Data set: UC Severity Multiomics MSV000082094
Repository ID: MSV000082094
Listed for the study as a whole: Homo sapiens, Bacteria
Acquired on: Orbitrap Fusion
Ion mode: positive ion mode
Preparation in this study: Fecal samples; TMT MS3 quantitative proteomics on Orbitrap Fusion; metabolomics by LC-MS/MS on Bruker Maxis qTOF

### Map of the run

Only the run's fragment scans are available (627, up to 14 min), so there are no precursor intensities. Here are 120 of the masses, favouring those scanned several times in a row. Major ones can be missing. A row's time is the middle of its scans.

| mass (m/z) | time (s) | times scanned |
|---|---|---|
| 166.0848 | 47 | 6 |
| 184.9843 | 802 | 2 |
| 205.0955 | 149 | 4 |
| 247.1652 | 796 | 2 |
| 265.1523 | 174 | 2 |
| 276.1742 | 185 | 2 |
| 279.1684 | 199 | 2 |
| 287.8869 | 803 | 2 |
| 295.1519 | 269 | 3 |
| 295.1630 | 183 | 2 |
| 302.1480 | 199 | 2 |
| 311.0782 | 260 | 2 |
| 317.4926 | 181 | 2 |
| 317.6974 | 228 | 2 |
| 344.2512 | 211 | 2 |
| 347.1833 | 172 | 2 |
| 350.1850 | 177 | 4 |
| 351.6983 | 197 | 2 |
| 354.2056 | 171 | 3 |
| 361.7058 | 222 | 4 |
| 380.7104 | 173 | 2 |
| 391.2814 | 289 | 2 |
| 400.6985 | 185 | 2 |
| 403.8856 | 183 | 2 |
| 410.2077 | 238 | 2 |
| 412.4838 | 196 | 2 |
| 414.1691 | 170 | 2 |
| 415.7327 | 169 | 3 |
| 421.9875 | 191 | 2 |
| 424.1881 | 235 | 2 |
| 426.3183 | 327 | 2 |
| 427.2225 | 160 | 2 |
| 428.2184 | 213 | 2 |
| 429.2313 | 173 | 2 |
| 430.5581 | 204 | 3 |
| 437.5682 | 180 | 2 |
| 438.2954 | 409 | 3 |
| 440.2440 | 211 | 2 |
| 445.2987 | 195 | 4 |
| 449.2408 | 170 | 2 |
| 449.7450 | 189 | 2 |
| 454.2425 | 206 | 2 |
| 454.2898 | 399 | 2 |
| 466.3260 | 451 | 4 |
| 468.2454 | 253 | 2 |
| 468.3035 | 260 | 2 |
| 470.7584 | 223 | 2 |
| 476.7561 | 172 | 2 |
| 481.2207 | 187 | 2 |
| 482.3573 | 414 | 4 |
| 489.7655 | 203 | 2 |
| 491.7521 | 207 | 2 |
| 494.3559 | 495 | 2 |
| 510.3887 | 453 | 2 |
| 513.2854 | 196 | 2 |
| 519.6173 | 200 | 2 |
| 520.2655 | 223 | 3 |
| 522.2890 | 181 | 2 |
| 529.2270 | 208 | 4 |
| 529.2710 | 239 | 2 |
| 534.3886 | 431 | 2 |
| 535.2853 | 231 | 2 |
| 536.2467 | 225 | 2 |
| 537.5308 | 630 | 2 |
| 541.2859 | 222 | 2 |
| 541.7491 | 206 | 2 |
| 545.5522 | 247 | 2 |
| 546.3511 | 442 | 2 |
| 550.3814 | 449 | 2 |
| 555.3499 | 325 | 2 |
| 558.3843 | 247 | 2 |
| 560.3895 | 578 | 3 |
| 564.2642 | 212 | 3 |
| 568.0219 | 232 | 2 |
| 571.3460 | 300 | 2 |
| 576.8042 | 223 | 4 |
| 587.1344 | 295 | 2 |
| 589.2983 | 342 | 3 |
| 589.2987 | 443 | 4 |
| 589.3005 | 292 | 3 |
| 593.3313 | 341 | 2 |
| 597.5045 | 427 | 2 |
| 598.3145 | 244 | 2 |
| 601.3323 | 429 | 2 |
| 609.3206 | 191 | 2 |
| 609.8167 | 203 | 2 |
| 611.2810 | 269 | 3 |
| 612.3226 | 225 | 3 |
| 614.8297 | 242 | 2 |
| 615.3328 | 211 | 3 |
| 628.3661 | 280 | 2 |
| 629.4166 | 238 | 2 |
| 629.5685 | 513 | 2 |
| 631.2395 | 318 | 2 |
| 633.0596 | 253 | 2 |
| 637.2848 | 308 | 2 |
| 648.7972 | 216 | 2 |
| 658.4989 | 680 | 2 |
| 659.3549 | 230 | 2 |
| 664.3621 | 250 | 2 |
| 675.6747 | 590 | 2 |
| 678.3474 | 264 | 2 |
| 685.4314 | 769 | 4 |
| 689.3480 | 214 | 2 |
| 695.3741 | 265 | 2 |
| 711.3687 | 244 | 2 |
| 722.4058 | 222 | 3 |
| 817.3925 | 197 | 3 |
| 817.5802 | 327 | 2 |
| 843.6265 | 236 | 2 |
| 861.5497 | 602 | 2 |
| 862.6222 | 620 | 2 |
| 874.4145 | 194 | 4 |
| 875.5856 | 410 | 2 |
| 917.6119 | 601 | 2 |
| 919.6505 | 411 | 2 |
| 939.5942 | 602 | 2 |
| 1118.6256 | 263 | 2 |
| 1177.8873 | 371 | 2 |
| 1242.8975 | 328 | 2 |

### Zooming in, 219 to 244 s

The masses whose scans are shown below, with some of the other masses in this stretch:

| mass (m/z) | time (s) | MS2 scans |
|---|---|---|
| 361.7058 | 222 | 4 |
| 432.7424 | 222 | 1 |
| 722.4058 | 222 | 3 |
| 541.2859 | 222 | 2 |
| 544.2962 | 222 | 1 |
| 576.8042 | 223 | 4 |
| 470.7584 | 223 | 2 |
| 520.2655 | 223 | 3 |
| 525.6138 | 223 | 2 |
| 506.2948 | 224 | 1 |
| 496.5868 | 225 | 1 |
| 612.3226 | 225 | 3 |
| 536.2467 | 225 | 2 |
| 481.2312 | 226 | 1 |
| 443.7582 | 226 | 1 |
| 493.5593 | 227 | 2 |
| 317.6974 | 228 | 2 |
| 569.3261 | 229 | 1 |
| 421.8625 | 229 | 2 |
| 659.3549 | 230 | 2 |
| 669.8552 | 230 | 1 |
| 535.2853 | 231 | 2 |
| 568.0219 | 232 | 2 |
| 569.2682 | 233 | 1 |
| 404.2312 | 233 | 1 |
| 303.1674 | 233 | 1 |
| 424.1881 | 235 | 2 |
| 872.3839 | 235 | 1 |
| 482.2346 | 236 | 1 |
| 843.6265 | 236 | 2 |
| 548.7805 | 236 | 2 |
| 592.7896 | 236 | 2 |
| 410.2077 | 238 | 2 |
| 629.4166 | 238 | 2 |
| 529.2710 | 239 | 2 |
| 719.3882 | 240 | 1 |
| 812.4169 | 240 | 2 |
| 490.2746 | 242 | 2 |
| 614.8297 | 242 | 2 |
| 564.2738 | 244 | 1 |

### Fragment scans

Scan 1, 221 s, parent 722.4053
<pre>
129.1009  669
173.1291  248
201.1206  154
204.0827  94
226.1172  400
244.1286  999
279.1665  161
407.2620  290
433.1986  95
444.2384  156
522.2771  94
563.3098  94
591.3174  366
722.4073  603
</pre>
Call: C34H56N7O10+; most likely C34H55N7O10 as [M+H]+. No structure assigned.
Peak formulas, by exact mass:
  129.1009 = C6H13N2O+
  226.1172 = C10H16N3O3+
  433.1986 = C16H29N6O8+
  722.4073 = C34H56N7O10+ precursor

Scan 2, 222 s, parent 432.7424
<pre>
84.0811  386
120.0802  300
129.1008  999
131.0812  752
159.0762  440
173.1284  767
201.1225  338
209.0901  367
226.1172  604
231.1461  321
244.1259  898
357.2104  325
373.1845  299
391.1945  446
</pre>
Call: Small ions: 84.0811 C5H10N+. Possible markers: 84.0811 (lysine or pipecolate immonium).

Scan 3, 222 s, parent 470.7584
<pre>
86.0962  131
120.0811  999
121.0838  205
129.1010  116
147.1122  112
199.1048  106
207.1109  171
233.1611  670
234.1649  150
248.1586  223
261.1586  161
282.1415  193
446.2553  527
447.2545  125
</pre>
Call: Small ions: 86.0962 C5H12N+.

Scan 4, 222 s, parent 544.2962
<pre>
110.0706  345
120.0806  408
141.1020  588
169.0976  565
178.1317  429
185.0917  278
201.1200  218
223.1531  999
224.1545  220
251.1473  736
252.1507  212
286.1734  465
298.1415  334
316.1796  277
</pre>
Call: Not annotated.

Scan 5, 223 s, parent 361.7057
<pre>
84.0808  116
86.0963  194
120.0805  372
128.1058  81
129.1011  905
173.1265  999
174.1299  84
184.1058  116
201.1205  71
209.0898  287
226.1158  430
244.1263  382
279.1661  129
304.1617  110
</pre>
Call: Small ions: 86.0963 C5H12N+, 84.0808 C5H10N+. Possible markers: 86.0963 (leucine or isoleucine immonium).

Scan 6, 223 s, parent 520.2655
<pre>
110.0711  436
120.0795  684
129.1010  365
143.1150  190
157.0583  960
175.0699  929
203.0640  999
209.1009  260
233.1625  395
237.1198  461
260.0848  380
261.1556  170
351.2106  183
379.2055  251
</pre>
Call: Unknown.

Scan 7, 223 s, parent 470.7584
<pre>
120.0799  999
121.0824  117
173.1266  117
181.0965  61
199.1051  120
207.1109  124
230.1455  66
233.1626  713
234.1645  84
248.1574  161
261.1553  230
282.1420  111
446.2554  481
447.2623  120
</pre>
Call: Unassigned.

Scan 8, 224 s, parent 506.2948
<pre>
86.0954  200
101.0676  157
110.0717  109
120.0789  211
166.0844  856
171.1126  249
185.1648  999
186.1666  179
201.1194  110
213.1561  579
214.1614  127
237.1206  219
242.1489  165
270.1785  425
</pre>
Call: C25H40N5O6+; most likely C25H39N5O6 as [M+H]+. No structure assigned. Likely class: Polypeptides.
Peak formulas, by exact mass:
  86.0954 = C5H12N+
  110.0717 = C5H8N3+
  171.1126 = C8H15N2O2+
  185.1648 = C10H21N2O+
  242.1489 = C11H20N3O3+
  270.1785 = C13H24N3O3+

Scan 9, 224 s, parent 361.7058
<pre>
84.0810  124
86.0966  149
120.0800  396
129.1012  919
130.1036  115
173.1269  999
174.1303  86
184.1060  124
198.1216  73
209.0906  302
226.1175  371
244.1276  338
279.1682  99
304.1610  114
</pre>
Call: Small ions: 86.0966 C5H12N+, 84.0810 C5H10N+.

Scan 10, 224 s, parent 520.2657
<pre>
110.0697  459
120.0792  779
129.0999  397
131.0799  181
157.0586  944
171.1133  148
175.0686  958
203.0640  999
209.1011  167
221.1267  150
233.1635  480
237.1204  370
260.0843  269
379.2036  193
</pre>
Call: Small ions: 131.0799 C5H11N2O2+.

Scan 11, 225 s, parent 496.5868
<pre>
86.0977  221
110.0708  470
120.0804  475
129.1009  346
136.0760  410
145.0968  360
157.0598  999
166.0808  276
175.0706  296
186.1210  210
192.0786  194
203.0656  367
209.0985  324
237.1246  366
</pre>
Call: Small ions: 136.0760 C8H10NO+. Possible markers: 136.0760 (tyrosine immonium).

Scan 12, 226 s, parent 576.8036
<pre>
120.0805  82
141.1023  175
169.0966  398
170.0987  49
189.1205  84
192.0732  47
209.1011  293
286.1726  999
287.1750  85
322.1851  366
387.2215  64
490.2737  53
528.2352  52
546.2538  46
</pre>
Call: Small ions: 141.1023 C7H13N2O+.

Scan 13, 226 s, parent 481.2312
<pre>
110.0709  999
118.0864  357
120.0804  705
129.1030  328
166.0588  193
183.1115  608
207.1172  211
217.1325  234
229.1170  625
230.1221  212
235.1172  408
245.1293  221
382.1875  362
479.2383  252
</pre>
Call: Small ions: 129.1030 C6H13N2O+, 118.0864 C5H12NO2+. Tentative formulas, best first: C27H33N2O6+, score 0.11.

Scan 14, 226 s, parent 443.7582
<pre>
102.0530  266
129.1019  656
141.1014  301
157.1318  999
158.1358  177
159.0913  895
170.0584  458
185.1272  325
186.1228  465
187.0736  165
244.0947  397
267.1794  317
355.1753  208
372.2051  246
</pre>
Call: Unknown.

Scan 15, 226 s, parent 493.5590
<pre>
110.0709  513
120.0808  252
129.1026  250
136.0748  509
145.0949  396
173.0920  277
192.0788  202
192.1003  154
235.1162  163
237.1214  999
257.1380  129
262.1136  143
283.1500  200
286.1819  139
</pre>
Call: Small ions: 129.1026 C6H13N2O+.

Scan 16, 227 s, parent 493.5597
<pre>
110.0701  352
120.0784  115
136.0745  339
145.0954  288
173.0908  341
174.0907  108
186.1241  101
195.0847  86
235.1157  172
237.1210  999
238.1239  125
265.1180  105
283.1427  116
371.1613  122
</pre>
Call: Small ions: 145.0954 C6H13N2O2+.

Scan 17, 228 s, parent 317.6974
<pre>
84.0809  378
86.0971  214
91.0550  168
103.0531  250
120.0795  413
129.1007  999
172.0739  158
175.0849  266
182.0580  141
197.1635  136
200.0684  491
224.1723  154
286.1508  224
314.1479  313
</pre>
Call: Small ions: 91.0550 C7H7+, 86.0971 C5H12N+, 84.0809 C5H10N+. Possible markers: 91.0550 (benzyl or tropylium), 84.0809 (lysine or pipecolate immonium).

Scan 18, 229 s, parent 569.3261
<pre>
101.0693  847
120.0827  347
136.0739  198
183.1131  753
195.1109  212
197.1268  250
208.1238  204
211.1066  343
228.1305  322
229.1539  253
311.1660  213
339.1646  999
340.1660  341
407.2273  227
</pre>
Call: Tentative composition C26H45N6O8+. The call may need more than this one scan.
Peak formulas, by exact mass:
  183.1131 = C9H15N2O2+
  195.1109 = C10H15N2O2+
  197.1268 = C10H17N2O2+
  211.1066 = C10H15N2O3+
  228.1305 = C5H18N5O5+
  229.1539 = C11H21N2O3+
  339.1646 = C15H23N4O5+

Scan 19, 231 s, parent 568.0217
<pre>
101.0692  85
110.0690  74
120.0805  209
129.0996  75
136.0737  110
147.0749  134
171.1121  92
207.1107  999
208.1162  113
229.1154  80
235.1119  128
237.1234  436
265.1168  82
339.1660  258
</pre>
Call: Small ions: 147.0749 C5H11N2O3+, 101.0692 C4H9N2O+.

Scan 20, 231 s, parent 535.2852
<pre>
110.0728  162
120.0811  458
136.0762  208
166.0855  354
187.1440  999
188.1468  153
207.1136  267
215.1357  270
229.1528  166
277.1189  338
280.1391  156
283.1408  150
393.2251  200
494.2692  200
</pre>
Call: Small ions: 136.0762 C8H10NO+. Possible markers: 136.0762 (tyrosine immonium).

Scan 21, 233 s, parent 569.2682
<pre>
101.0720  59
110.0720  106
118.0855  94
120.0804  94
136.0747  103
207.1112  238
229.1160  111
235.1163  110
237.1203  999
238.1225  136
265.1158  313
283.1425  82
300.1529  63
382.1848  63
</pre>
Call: Small ions: 118.0855 C5H12NO2+.

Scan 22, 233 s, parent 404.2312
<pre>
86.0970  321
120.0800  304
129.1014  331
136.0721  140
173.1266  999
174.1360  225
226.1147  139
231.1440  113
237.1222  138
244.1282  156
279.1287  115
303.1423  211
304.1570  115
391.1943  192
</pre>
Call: Small ions: 86.0970 C5H12N+. Possible markers: 86.0970 (leucine or isoleucine immonium).

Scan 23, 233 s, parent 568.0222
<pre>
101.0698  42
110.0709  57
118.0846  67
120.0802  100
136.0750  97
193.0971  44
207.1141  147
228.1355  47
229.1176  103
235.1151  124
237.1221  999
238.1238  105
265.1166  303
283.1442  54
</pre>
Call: Small ions: 118.0846 C5H12NO2+.

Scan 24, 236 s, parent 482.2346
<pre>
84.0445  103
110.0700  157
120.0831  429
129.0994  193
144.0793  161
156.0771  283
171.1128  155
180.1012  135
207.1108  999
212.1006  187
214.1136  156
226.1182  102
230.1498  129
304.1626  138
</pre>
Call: Small ions: 84.0445 C4H6NO+.

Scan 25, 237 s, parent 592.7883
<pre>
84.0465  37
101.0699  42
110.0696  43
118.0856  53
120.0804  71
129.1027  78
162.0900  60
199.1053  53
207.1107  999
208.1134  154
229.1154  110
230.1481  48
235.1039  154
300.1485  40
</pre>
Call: Small ions: 129.1027 C6H13N2O+, 118.0856 C5H12NO2+.

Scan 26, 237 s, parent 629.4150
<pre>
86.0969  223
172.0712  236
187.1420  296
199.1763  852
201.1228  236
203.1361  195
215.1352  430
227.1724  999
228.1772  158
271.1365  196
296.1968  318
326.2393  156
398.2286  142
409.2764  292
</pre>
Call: C30H57N6O8+; most likely C30H56N6O8 as [M+H]+. No structure assigned.
Peak formulas, by exact mass:
  86.0969 = C5H12N+
  172.0712 = C6H10N3O3+
  201.1228 = C9H17N2O3+
  326.2393 = C12H32N5O5+
  398.2286 = C19H32N3O6+

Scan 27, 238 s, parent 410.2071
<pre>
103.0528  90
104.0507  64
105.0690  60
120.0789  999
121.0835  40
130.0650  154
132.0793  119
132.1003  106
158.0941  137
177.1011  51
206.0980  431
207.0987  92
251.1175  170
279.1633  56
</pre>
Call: Tentatively Met-Phe-Leu, CSCCC(N)C(=O)NC(Cc1ccccc1)C(=O)NC(CC(C)C)C(=O)O or a related isomer (C20H31N3O4S, [M+H]+). Likely class: Polypeptides.
Peak formulas, by exact mass:
  103.0528 = C8H7+
  105.0690 = C8H9+
  130.0650 = C9H8N+
  132.0793 = C9H10N+
  132.1003 = C6H14NO2+
  177.1011 = C10H13N2O+
  206.0980 = C12H16NS+

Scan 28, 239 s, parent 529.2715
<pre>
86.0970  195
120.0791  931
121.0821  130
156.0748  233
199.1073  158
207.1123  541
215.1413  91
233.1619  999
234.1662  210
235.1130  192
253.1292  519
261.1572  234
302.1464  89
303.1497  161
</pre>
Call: Small ions: 86.0970 C5H12N+. Possible markers: 86.0970 (leucine or isoleucine immonium).

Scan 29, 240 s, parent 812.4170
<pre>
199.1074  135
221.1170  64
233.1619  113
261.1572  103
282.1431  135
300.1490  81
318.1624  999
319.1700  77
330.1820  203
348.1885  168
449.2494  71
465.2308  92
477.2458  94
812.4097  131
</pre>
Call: Tentative composition C40H58N7O11+.
Peak formulas, by exact mass:
  199.1074 = C9H15N2O3+
  221.1170 = C13H17O3+
  812.4097 = C40H58N7O11+ precursor
Chance of each structure for C40H57N7O11 [M+H]+:
  0.13 CC(C)CC(NC(=O)C(N)Cc1ccccc1)C(=O)NC(CO)C(=O)NC(Cc1ccccc1)C(=O)N1CCCC1C(=O)NC(C(=O)NC(C(=O)O)C(C)O)C(C)O (in silico)
  0.87 something else

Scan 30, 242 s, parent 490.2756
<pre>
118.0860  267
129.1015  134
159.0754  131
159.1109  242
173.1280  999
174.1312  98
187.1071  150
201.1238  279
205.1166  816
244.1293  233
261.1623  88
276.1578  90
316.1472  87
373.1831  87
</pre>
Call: Small ions: 118.0860 C5H12NO2+.

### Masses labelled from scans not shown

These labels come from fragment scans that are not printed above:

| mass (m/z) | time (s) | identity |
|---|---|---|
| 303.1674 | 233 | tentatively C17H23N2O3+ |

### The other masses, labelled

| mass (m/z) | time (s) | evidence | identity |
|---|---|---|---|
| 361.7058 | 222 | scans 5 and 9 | unknown |
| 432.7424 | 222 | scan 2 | unknown |
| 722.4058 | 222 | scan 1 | probably C34H55N7O10 [M+H]+ |
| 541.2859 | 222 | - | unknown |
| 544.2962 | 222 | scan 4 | unknown |
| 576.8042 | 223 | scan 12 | unknown |
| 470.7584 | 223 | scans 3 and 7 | unknown |
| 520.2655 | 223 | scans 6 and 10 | unknown |
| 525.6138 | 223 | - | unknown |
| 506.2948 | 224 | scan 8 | probably C25H39N5O6 [M+H]+ |
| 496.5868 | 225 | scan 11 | unknown |
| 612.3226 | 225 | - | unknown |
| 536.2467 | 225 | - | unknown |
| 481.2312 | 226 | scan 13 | unknown |
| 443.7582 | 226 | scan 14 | unknown |
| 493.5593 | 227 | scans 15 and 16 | unknown |
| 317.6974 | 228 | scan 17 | unknown |
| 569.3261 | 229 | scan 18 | tentatively C26H45N6O8+ |
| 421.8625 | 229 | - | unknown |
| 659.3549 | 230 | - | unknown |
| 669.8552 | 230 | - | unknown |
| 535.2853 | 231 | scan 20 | unknown |
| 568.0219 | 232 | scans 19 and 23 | unknown |
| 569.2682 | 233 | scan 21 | unknown |
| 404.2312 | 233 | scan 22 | unknown |
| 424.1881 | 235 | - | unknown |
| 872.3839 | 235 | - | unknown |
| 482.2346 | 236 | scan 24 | unknown |
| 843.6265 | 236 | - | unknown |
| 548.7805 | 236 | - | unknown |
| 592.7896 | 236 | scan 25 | unknown |
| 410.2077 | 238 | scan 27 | tentatively Met-Phe-Leu or an isomer, C20H31N3O4S [M+H]+ |
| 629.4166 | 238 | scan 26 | probably C30H56N6O8 [M+H]+ |
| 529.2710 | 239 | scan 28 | unknown |
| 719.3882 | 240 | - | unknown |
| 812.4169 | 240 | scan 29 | tentatively C40H58N7O11+ |
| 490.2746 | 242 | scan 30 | unknown |
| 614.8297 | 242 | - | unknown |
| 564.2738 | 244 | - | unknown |